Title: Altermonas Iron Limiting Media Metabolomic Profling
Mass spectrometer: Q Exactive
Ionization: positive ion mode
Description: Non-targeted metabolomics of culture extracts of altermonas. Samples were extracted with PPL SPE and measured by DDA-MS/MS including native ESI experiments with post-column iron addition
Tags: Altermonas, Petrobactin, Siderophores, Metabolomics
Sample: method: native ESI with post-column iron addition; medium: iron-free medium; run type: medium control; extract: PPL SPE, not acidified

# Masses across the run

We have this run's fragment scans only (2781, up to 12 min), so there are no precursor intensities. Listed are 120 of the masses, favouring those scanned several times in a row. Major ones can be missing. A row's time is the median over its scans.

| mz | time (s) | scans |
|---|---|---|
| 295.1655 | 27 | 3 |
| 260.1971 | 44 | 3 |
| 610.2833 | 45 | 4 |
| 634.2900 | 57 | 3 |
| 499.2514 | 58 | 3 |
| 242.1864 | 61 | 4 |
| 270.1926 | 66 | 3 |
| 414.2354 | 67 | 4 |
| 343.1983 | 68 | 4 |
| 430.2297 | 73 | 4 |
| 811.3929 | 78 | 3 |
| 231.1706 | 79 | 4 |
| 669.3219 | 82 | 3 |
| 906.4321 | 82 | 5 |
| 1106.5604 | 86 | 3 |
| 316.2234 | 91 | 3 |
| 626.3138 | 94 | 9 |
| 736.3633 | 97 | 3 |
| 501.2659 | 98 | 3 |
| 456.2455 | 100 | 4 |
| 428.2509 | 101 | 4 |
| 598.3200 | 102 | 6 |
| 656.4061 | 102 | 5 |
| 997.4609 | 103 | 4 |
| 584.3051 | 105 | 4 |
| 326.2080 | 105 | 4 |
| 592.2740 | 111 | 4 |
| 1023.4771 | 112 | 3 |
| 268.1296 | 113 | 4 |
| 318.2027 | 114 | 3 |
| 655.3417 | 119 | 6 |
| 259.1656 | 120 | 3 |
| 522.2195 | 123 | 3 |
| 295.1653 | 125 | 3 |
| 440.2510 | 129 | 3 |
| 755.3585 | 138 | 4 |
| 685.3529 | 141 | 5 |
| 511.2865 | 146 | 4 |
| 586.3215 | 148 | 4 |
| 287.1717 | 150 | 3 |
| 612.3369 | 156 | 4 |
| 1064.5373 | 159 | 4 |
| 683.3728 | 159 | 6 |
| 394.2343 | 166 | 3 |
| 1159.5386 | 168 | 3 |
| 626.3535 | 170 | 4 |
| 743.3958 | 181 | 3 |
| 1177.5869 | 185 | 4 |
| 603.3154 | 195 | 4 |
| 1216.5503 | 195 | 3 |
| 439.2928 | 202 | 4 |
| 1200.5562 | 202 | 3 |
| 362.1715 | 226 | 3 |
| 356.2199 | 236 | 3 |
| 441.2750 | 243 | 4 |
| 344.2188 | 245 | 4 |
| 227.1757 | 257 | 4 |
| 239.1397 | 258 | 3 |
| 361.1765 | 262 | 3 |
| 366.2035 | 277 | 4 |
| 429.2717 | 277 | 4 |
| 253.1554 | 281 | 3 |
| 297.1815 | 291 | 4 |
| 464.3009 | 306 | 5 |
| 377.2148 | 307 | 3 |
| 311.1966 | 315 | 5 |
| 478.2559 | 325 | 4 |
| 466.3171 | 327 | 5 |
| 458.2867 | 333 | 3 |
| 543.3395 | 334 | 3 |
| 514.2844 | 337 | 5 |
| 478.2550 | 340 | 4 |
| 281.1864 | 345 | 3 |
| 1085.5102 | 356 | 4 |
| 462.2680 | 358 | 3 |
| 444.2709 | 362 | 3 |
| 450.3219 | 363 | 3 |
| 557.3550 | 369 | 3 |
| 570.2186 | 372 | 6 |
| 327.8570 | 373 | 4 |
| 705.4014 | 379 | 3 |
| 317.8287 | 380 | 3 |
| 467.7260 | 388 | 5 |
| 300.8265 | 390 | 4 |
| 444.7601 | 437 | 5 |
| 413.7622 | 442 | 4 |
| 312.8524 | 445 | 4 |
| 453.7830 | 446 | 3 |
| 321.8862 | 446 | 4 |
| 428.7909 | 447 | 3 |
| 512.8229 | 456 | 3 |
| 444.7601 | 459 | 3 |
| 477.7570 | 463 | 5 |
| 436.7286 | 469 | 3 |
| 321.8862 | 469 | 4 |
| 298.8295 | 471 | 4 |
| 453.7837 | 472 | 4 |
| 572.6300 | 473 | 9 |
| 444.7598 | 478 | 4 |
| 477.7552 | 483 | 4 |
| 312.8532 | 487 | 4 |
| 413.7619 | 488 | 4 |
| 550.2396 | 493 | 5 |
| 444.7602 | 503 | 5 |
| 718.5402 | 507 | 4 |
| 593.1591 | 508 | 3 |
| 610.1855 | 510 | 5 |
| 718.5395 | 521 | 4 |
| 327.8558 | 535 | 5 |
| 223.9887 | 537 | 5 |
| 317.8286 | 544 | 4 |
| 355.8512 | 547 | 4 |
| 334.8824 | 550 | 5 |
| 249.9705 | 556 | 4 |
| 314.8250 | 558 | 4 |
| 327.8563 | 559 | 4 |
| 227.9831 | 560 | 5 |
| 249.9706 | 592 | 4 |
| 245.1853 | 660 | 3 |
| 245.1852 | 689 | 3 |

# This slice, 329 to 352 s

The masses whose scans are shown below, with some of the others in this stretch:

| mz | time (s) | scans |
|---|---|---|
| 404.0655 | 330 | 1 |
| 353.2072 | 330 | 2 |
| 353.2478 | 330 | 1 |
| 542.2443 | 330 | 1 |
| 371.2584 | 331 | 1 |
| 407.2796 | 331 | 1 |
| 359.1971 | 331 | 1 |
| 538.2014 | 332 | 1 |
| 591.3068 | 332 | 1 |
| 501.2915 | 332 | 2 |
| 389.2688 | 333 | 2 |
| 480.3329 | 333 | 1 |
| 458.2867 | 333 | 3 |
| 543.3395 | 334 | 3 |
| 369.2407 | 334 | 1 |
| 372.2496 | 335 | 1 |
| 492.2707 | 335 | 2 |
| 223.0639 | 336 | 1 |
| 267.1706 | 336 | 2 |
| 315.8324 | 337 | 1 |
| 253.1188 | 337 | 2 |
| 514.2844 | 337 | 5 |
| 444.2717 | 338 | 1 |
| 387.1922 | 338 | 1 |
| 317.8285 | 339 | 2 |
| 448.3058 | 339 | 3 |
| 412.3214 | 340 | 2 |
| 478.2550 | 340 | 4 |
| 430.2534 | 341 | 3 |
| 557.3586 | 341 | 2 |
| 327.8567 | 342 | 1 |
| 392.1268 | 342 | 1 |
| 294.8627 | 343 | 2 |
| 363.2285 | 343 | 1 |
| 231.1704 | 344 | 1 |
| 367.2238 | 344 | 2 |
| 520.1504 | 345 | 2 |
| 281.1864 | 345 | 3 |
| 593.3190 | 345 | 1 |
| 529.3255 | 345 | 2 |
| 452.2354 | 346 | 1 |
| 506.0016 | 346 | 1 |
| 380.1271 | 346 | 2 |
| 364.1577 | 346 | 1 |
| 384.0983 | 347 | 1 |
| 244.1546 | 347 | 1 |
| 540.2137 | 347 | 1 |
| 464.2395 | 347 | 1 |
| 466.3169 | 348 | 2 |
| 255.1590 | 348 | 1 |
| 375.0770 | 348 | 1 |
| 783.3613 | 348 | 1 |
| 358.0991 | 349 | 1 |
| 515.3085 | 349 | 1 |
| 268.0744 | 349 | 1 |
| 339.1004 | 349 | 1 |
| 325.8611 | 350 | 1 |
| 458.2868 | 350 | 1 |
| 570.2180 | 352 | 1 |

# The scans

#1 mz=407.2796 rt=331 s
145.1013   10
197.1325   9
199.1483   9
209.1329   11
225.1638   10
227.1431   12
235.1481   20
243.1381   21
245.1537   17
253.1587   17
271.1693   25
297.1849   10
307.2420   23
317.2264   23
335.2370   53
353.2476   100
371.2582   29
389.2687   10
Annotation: Putatively 3-alpha-7-beta-12-keto (C24H38O5, [M+H]+): CC(CCC(=O)O)C1CCC2C3C(O)CC4CC(O)CCC4(C)C3CC(=O)C12C.
Peak formulas, by exact mass: 389.2687 C24H37O4+ (H2O lost); 371.2582 C24H35O3+ (2 H2O lost); 353.2476 C24H33O2+ (3 H2O lost); 335.2370 C24H31O+; 317.2264 C24H29+; 307.2420 C23H31+; 245.1537 C16H21O2+; 209.1329 C16H17+; 199.1483 C15H19+; 197.1325 C15H17+; 145.1013 C11H13+

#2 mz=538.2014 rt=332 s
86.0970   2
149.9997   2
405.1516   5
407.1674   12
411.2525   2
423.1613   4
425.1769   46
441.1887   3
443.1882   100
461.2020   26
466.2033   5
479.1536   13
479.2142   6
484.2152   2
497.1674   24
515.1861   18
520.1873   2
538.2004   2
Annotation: Candidate ion formulas, none certain: C27H35Cl2FN3O3+ 0.10.

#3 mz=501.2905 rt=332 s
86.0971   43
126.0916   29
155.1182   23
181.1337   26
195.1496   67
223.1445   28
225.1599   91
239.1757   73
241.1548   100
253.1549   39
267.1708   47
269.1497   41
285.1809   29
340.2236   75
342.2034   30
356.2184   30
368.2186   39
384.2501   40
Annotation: Low-mass fragments fit 155.1182 C8H15N2O+, 126.0916 C7H12NO+, 86.0971 C5H12N+. Commonly read as 86.0971 (leucine or isoleucine immonium), though other structures fit.

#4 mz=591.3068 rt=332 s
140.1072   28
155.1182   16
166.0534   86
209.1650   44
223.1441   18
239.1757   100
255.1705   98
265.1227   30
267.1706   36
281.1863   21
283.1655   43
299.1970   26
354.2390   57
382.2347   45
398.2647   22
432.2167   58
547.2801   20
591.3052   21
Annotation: Low-mass fragments fit 155.1182 C8H15N2O+, 140.1072 C8H14NO+. Candidate ion formulas, none certain: C34H43N2O7+ 0.18.

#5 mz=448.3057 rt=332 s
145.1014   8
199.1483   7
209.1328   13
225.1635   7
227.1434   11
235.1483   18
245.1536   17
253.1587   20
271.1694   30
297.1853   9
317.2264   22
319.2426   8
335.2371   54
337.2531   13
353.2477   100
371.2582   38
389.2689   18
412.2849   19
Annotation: Ion formula probably C26H42NO5+. Confidence 0.79. Likely class: Steroids and steroid derivatives.
Peak formulas, by exact mass: 412.2849 C26H38NO3+ (2 H2O lost); 389.2689 C24H37O4+ (C2H5NO lost); 371.2582 C24H35O3+ (C2H7NO2 lost); 353.2477 C24H33O2+; 337.2531 C24H33O+; 335.2371 C24H31O+; 319.2426 C24H31+; 317.2264 C24H29+; 271.1694 C18H23O2+; 245.1536 C16H21O2+; 235.1483 C18H19+; 227.1434 C16H19O+; 225.1635 C17H21+; 209.1328 C16H17+; 199.1483 C15H19+; 145.1014 C11H13+

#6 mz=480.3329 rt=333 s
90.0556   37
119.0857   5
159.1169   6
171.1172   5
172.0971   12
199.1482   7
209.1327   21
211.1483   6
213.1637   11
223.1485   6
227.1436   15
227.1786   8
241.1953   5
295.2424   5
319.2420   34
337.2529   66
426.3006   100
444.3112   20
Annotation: [M+H]+, C27H45NO6, CC(NC(=O)CCC(C)C1CCC2C3C(O)CC4CC(O)CCC4(C)C3CC(O)C12C)C(=O)O, Ala-CA [level 2].
Peak formulas, by exact mass: 444.3112 C27H42NO4+ (2 H2O lost); 426.3006 C27H40NO3+ (3 H2O lost); 337.2529 C24H33O+; 319.2420 C24H31+; 241.1953 C18H25+; 227.1436 C16H19O+; 223.1485 C17H19+; 213.1637 C16H21+; 211.1483 C16H19+; 209.1327 C16H17+; 199.1482 C15H19+; 172.0971 C8H14NO3+; 171.1172 C13H15+; 159.1169 C12H15+; 119.0857 C9H11+; 90.0556 C3H8NO2+

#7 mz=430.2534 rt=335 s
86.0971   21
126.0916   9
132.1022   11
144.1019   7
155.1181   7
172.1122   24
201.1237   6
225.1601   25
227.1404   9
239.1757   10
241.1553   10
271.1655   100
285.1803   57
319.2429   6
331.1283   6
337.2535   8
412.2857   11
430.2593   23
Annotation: Likely formula C20H35N3O7 ([M+H]+, ion C20H36N3O7+). Confidence 0.95.
Peak formulas, by exact mass: 430.2593 precursor; 285.1803 C14H25N2O4+; 271.1655 C13H23N2O4+; 241.1553 C12H21N2O3+; 239.1757 C13H23N2O2+; 227.1404 C11H19N2O3+; 225.1601 C12H21N2O2+; 201.1237 C9H17N2O3+; 172.1122 C12H14N+; 155.1181 C8H15N2O+; 144.1019 C7H14NO2+; 132.1022 C6H14NO2+; 126.0916 C7H12NO+; 86.0971 C5H12N+

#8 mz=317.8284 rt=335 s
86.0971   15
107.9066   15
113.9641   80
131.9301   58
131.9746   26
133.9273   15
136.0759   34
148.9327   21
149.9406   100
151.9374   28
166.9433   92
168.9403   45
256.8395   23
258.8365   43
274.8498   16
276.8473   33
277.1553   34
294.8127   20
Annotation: Likely inorganic or metal-containing ion. Confidence 0.80.

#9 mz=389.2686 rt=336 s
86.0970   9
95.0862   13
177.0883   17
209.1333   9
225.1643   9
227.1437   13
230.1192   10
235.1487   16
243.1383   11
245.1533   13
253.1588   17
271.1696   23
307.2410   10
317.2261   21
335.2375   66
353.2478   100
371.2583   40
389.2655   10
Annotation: Comes out with scan 1, and the two masses fit one molecule, C24H38O5, as [M+H]+ there and [M+H-H2O]+ here. So this ion is probably C24H37O4+.
Peak formulas, by exact mass: 389.2655 precursor; 371.2583 C24H35O3+ (H2O lost); 353.2478 C24H33O2+ (2 H2O lost); 335.2375 C24H31O+ (3 H2O lost); 317.2261 C24H29+; 307.2410 C23H31+; 271.1696 C18H23O2+; 245.1533 C16H21O2+; 243.1383 C16H19O2+; 227.1437 C16H19O+; 225.1643 C17H21+; 209.1333 C16H17+; 95.0862 C7H11+

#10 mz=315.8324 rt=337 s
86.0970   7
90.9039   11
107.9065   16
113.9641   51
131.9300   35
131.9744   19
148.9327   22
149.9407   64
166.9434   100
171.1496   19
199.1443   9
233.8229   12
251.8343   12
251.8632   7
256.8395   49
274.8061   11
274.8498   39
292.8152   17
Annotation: Likely inorganic or metal-containing ion. Confidence 0.65.

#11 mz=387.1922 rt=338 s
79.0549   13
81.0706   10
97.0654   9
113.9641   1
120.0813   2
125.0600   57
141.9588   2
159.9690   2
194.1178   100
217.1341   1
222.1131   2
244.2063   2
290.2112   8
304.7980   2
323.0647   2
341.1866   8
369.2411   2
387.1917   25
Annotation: Likely formula C21H26N2O5 ([M+H]+, ion C21H27N2O5+). Confidence 0.92.
Peak formulas, by exact mass: 387.1917 precursor; 341.1866 C20H25N2O3+ (CH2O2 lost); 194.1178 C11H16NO2+; 125.0600 C7H9O2+; 97.0654 C6H9O+; 81.0706 C6H9+; 79.0549 C6H7+

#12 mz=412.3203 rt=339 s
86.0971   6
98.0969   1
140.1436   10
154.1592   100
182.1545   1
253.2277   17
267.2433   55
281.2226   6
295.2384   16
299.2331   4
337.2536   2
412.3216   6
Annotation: Low-mass fragments fit 154.1592 C10H20N+, 140.1436 C9H18N+, 86.0971 C5H12N+.

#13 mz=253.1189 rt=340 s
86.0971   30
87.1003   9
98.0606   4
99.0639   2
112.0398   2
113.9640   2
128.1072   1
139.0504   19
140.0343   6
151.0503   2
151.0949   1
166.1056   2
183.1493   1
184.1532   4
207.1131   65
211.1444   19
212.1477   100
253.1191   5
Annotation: Likely formula C12H16N2O4 ([M+H]+, ion C12H17N2O4+). Much of the strong signal is not assigned to this ion.

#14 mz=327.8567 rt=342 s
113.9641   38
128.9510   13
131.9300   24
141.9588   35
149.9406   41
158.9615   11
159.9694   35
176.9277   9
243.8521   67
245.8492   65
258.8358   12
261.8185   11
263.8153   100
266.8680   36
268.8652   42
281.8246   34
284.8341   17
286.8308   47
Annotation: Likely inorganic or metal-containing ion. Confidence 0.80.

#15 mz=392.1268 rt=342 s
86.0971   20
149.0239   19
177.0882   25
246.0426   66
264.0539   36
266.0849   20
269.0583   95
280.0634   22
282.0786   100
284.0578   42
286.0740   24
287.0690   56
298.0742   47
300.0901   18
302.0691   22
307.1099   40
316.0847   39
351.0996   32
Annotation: Low-mass fragments fit 86.0971 C5H12N+. Commonly read as 86.0971 (leucine or isoleucine immonium), though other structures fit.

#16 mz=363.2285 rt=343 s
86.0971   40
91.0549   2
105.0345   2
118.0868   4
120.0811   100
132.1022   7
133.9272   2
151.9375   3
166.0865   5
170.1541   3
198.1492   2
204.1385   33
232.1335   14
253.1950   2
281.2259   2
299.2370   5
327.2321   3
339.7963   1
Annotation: Likely formula C20H30N2O4 ([M+H]+, ion C20H31N2O4+). Confidence 1.00.
Peak formulas, by exact mass: 232.1335 C14H18NO2+; 204.1385 C13H18NO+; 166.0865 C9H12NO2+; 132.1022 C6H14NO2+; 120.0811 C8H10N+; 86.0971 C5H12N+

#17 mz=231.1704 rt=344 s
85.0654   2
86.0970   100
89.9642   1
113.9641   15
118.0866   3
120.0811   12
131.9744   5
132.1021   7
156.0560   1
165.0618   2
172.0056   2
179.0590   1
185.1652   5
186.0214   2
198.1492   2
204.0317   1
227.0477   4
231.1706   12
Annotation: [M+H]+ of C11H22N2O3; a weak lead is H-Ile-Val-OH, CCC(C)C(N)C(=O)NC(C(=O)O)C(C)C or something close to it. Confidence 0.54. Likely class: Carboxylic acids and derivatives.
Peak formulas, by exact mass: 231.1706 precursor; 185.1652 C10H21N2O+ (CH2O2 lost); 132.1021 C6H14NO2+ (C5H9NO lost); 120.0811 C8H10N+; 86.0970 C5H12N+
Possible structures for C11H22N2O3 [M+H]+ (probability): H-Ile-Val-OH, CCC(C)C(N)C(=O)NC(C(=O)O)C(C)C, p=0.24; Leucylvaline, CC(C)CC(N)C(=O)NC(C(=O)O)C(C)C, p=0.06; not listed, p=0.70

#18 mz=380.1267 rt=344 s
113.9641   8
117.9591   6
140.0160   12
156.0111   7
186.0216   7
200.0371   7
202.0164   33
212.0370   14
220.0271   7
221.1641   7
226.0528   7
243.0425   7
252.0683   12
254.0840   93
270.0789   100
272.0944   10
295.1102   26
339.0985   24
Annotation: Probably not a sample metabolite as such: iron adduct ion, FeC18H28O5+. Confidence 0.92.

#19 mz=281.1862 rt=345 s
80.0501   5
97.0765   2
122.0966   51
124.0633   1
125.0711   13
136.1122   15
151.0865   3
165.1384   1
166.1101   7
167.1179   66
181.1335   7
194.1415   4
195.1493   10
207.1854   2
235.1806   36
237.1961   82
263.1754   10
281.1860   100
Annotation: Ion formula C15H25N2O3+; adduct and structure open. Confidence 0.99.
Peak formulas, by exact mass: 281.1860 precursor; 263.1754 C15H23N2O2+ (H2O lost); 237.1961 C14H25N2O+ (CO2 lost); 235.1806 C14H23N2O+ (CH2O2 lost); 195.1493 C11H19N2O+ (C4H6O2 lost); 181.1335 C10H17N2O+; 167.1179 C9H15N2O+; 136.1122 C9H14N+; 125.0711 C6H9N2O+; 122.0966 C8H12N+; 80.0501 C5H6N+

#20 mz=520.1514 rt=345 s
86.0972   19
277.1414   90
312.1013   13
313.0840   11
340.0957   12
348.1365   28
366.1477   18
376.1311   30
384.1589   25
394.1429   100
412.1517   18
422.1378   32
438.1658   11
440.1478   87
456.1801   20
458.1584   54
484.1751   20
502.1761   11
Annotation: Mass differences fit HCl to 484.1751. Low-mass fragments fit 86.0972 C5H12N+. Commonly read as 86.0972 (leucine or isoleucine immonium), though other structures fit.

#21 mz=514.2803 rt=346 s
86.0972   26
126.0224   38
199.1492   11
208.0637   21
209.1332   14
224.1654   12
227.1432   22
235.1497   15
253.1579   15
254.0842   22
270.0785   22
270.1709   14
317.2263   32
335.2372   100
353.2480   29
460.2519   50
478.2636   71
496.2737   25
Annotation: Tentatively 7-oxo-taurodeoxycholate, CC(CCC(=O)NCCS(=O)(=O)O)C1CCC2C3C(=O)CC4CC(O)CCC4(C)C3CC(O)C12C (C26H43NO7S, [M+H]+). Confidence 0.52.
Peak formulas, by exact mass: 496.2737 C26H42NO6S+ (H2O lost); 478.2636 C26H40NO5S+ (2 H2O lost); 460.2519 C26H38NO4S+ (3 H2O lost); 353.2480 C24H33O2+; 335.2372 C24H31O+; 317.2263 C24H29+; 270.1709 C14H24NO4+; 254.0842 C12H16NO3S+; 253.1579 C18H21O+; 227.1432 C16H19O+; 224.1654 C13H22NO2+; 209.1332 C16H17+; 208.0637 C7H14NO4S+; 199.1492 C15H19+; 126.0224 C2H8NO3S+; 86.0972 C5H12N+
Possible structures for C26H43NO7S [M+H]+ (probability): 7-oxo-taurodeoxycholate, CC(CCC(=O)NCCS(=O)(=O)O)C1CCC2C3C(=O)CC4CC(O)CCC4(C)C3CC(O)C12C, p=0.52; not listed, p=0.48

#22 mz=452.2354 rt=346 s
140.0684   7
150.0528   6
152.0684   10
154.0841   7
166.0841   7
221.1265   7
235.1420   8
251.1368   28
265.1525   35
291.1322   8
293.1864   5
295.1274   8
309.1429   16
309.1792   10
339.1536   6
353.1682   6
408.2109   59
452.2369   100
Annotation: Likely formula C20H35N3O7 ([M+Na]+, ion C20H35N3NaO7+). This ion alone may not settle the call. Confidence 0.80.
Peak formulas, by exact mass: 452.2369 precursor; 408.2109 C18H31N3NaO6+ (C2H4O lost); 353.1682 C15H26N2NaO6+ (C5H9NO lost); 339.1536 C14H24N2NaO6+; 309.1792 C14H26N2NaO4+; 309.1429 C13H22N2NaO5+; 295.1274 C12H20N2NaO5+; 293.1864 C16H25N2O3+; 291.1322 C13H20N2NaO4+; 265.1525 C12H22N2NaO3+; 251.1368 C11H20N2NaO3+; 235.1420 C11H20N2NaO2+; 221.1265 C10H18N2NaO2+; 166.0841 C7H13NNaO2+; 154.0841 C6H13NNaO2+; 152.0684 C6H11NNaO2+; 150.0528 C6H9NNaO2+; 140.0684 C5H11NNaO2+

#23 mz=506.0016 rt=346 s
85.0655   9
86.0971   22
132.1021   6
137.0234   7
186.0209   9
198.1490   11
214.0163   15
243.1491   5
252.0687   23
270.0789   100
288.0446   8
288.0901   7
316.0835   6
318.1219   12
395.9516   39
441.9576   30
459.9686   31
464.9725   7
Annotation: Low-mass fragments fit 132.1021 C6H14NO2+, 86.0971 C5H12N+, 85.0655 C5H9O+. Commonly read as 86.0971 (leucine or isoleucine immonium), though other structures fit.

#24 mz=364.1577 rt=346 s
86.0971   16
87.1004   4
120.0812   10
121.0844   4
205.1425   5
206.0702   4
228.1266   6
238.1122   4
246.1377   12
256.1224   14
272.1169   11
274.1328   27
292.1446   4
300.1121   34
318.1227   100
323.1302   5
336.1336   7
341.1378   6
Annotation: Likely metal adduct ion. Confidence 0.56.

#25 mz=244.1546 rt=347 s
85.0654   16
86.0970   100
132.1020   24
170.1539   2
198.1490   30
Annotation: Ion formula C12H22NO4+; adduct and structure open. Confidence 1.00.
Peak formulas, by exact mass: 198.1490 C11H20NO2+ (CH2O2 lost); 132.1020 C6H14NO2+; 86.0970 C5H12N+; 85.0654 C5H9O+

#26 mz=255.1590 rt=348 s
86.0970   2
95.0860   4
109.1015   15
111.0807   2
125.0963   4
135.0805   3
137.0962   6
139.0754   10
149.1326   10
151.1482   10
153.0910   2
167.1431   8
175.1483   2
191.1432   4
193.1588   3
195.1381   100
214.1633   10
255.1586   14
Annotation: Ion formula C14H23O4+; adduct and structure open. Confidence 0.99.
Peak formulas, by exact mass: 255.1586 precursor; 195.1381 C12H19O2+ (C2H4O2 lost); 167.1431 C11H19O+ (C3H4O3 lost); 151.1482 C11H19+; 149.1326 C11H17+; 139.0754 C8H11O2+; 137.0962 C9H13O+; 109.1015 C8H13+; 95.0860 C7H11+

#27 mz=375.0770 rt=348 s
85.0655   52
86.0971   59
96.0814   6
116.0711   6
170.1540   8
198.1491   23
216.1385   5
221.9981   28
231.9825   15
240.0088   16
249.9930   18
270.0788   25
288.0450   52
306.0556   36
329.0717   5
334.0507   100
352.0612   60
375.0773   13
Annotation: Low-mass fragments fit 116.0711 C5H10NO2+, 96.0814 C6H10N+, 86.0971 C5H12N+, 85.0655 C5H9O+. Commonly read as 86.0971 (leucine or isoleucine immonium), though other structures fit.

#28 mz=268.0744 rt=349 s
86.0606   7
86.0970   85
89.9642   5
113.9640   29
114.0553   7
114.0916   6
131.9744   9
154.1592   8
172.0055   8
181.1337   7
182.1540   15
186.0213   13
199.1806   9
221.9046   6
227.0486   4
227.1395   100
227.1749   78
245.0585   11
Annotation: Low-mass fragments fit 114.0916 C6H12NO+, 114.0553 C5H8NO2+, 86.0970 C5H12N+, 86.0606 C4H8NO+. Commonly read as 86.0970 (leucine or isoleucine immonium), though other structures fit.

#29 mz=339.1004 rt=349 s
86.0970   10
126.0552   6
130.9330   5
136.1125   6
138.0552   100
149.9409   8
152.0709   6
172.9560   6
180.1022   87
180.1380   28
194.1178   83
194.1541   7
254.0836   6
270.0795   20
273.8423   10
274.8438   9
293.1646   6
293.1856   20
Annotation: Low-mass fragments fit 152.0709 C8H10NO2+, 138.0552 C7H8NO2+, 136.1125 C9H14N+, 126.0552 C6H8NO2+, 86.0970 C5H12N+.

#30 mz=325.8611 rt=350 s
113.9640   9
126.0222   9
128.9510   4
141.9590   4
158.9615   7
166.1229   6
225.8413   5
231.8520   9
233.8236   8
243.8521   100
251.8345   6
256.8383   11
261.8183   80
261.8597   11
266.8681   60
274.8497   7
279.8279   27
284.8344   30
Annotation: Likely inorganic or metal-containing ion. Confidence 0.80.

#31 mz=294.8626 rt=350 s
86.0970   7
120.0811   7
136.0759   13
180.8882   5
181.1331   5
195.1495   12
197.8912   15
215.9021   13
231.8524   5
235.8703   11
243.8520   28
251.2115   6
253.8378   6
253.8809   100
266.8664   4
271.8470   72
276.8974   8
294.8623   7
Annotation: Likely inorganic or metal-containing ion. Confidence 0.80.

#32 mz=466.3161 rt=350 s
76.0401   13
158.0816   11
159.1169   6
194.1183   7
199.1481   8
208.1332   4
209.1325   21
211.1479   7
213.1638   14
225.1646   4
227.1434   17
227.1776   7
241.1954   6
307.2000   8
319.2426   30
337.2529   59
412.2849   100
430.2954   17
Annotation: Putatively glycocholic acid (C26H43NO6, [M+H]+): CC(CCC(=O)NCC(=O)O)C1CCC2C3C(O)CC4CC(O)CCC4(C)C3CC(O)C12C.
Peak formulas, by exact mass: 430.2954 C26H40NO4+ (2 H2O lost); 412.2849 C26H38NO3+ (3 H2O lost); 337.2529 C24H33O+; 319.2426 C24H31+; 241.1954 C18H25+; 227.1434 C16H19O+; 225.1646 C17H21+; 213.1638 C16H21+; 211.1479 C16H19+; 209.1325 C16H17+; 199.1481 C15H19+; 159.1169 C12H15+; 158.0816 C7H12NO3+; 76.0401 C2H6NO2+

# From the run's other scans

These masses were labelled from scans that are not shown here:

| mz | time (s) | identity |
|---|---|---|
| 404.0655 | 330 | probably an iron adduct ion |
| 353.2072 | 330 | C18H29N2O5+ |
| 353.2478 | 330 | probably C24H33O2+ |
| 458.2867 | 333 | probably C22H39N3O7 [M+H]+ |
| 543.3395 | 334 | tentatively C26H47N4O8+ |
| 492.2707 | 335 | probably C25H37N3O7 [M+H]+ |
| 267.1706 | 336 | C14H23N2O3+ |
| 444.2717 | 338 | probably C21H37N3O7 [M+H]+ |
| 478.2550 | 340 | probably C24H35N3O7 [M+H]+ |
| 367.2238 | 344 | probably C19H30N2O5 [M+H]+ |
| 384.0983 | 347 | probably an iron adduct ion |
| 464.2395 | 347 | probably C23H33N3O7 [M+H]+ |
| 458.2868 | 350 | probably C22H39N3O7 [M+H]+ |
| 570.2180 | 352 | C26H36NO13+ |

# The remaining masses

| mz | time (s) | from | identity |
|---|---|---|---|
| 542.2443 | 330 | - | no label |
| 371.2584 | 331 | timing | probably [M+H-2H2O]+ of the molecule that gives 407.2796 (putatively 3-alpha-7-beta-12-keto) |
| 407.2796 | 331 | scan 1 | putatively 3-alpha-7-beta-12-keto, C24H38O5 [M+H]+ |
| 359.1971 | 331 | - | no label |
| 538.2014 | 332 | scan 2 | no label |
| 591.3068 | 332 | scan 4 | no label |
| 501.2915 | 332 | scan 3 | no label |
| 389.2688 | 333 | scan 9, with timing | probably [M+H-H2O]+ of the molecule that gives 407.2796 (putatively 3-alpha-7-beta-12-keto) |
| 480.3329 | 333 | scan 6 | putatively Ala-CA, C27H45NO6 [M+H]+ |
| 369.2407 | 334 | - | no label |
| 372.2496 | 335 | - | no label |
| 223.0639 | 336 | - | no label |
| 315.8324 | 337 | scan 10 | probably an inorganic or metal-containing ion |
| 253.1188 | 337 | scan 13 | probably C12H16N2O4 [M+H]+ (the spectrum may be mixed) |
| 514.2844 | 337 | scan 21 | tentatively 7-oxo-taurodeoxycholate, C26H43NO7S [M+H]+ |
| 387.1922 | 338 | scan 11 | probably C21H26N2O5 [M+H]+ |
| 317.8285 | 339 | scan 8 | probably an inorganic or metal-containing ion |
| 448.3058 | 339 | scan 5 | tentatively C26H42NO5+ |
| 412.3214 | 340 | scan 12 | no label |
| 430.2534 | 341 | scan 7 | probably C20H35N3O7 [M+H]+ |
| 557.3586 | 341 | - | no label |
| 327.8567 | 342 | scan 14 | probably an inorganic or metal-containing ion |
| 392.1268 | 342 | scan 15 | no label |
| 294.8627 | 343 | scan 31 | probably an inorganic or metal-containing ion |
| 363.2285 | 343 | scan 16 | probably C20H30N2O4 [M+H]+ |
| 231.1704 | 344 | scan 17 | tentatively H-Ile-Val-OH or an isomer, C11H22N2O3 [M+H]+ |
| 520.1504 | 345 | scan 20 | no label |
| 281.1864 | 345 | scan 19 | C15H25N2O3+ |
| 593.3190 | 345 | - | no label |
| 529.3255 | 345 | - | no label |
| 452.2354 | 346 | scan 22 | probably C20H35N3O7 [M+Na]+ |
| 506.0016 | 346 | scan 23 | no label |
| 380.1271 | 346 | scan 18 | probably an iron adduct ion |
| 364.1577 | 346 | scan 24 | probably a metal adduct ion |
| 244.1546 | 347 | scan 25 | C12H22NO4+ |
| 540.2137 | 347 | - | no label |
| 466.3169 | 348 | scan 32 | putatively glycocholic acid, C26H43NO6 [M+H]+ |
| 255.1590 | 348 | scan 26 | C14H23O4+ |
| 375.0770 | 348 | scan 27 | no label |
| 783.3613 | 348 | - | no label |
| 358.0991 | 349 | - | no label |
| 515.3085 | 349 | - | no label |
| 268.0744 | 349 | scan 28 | no label |
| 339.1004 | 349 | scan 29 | no label |
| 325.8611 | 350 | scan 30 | probably an inorganic or metal-containing ion |

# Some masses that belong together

- At 331 s, 3 masses probably come from one molecule, putatively 3-alpha-7-beta-12-keto (C24H38O5): 407.2796 [M+H]+, 389.2688 [M+H-H2O]+ and 371.2584 [M+H-2H2O]+.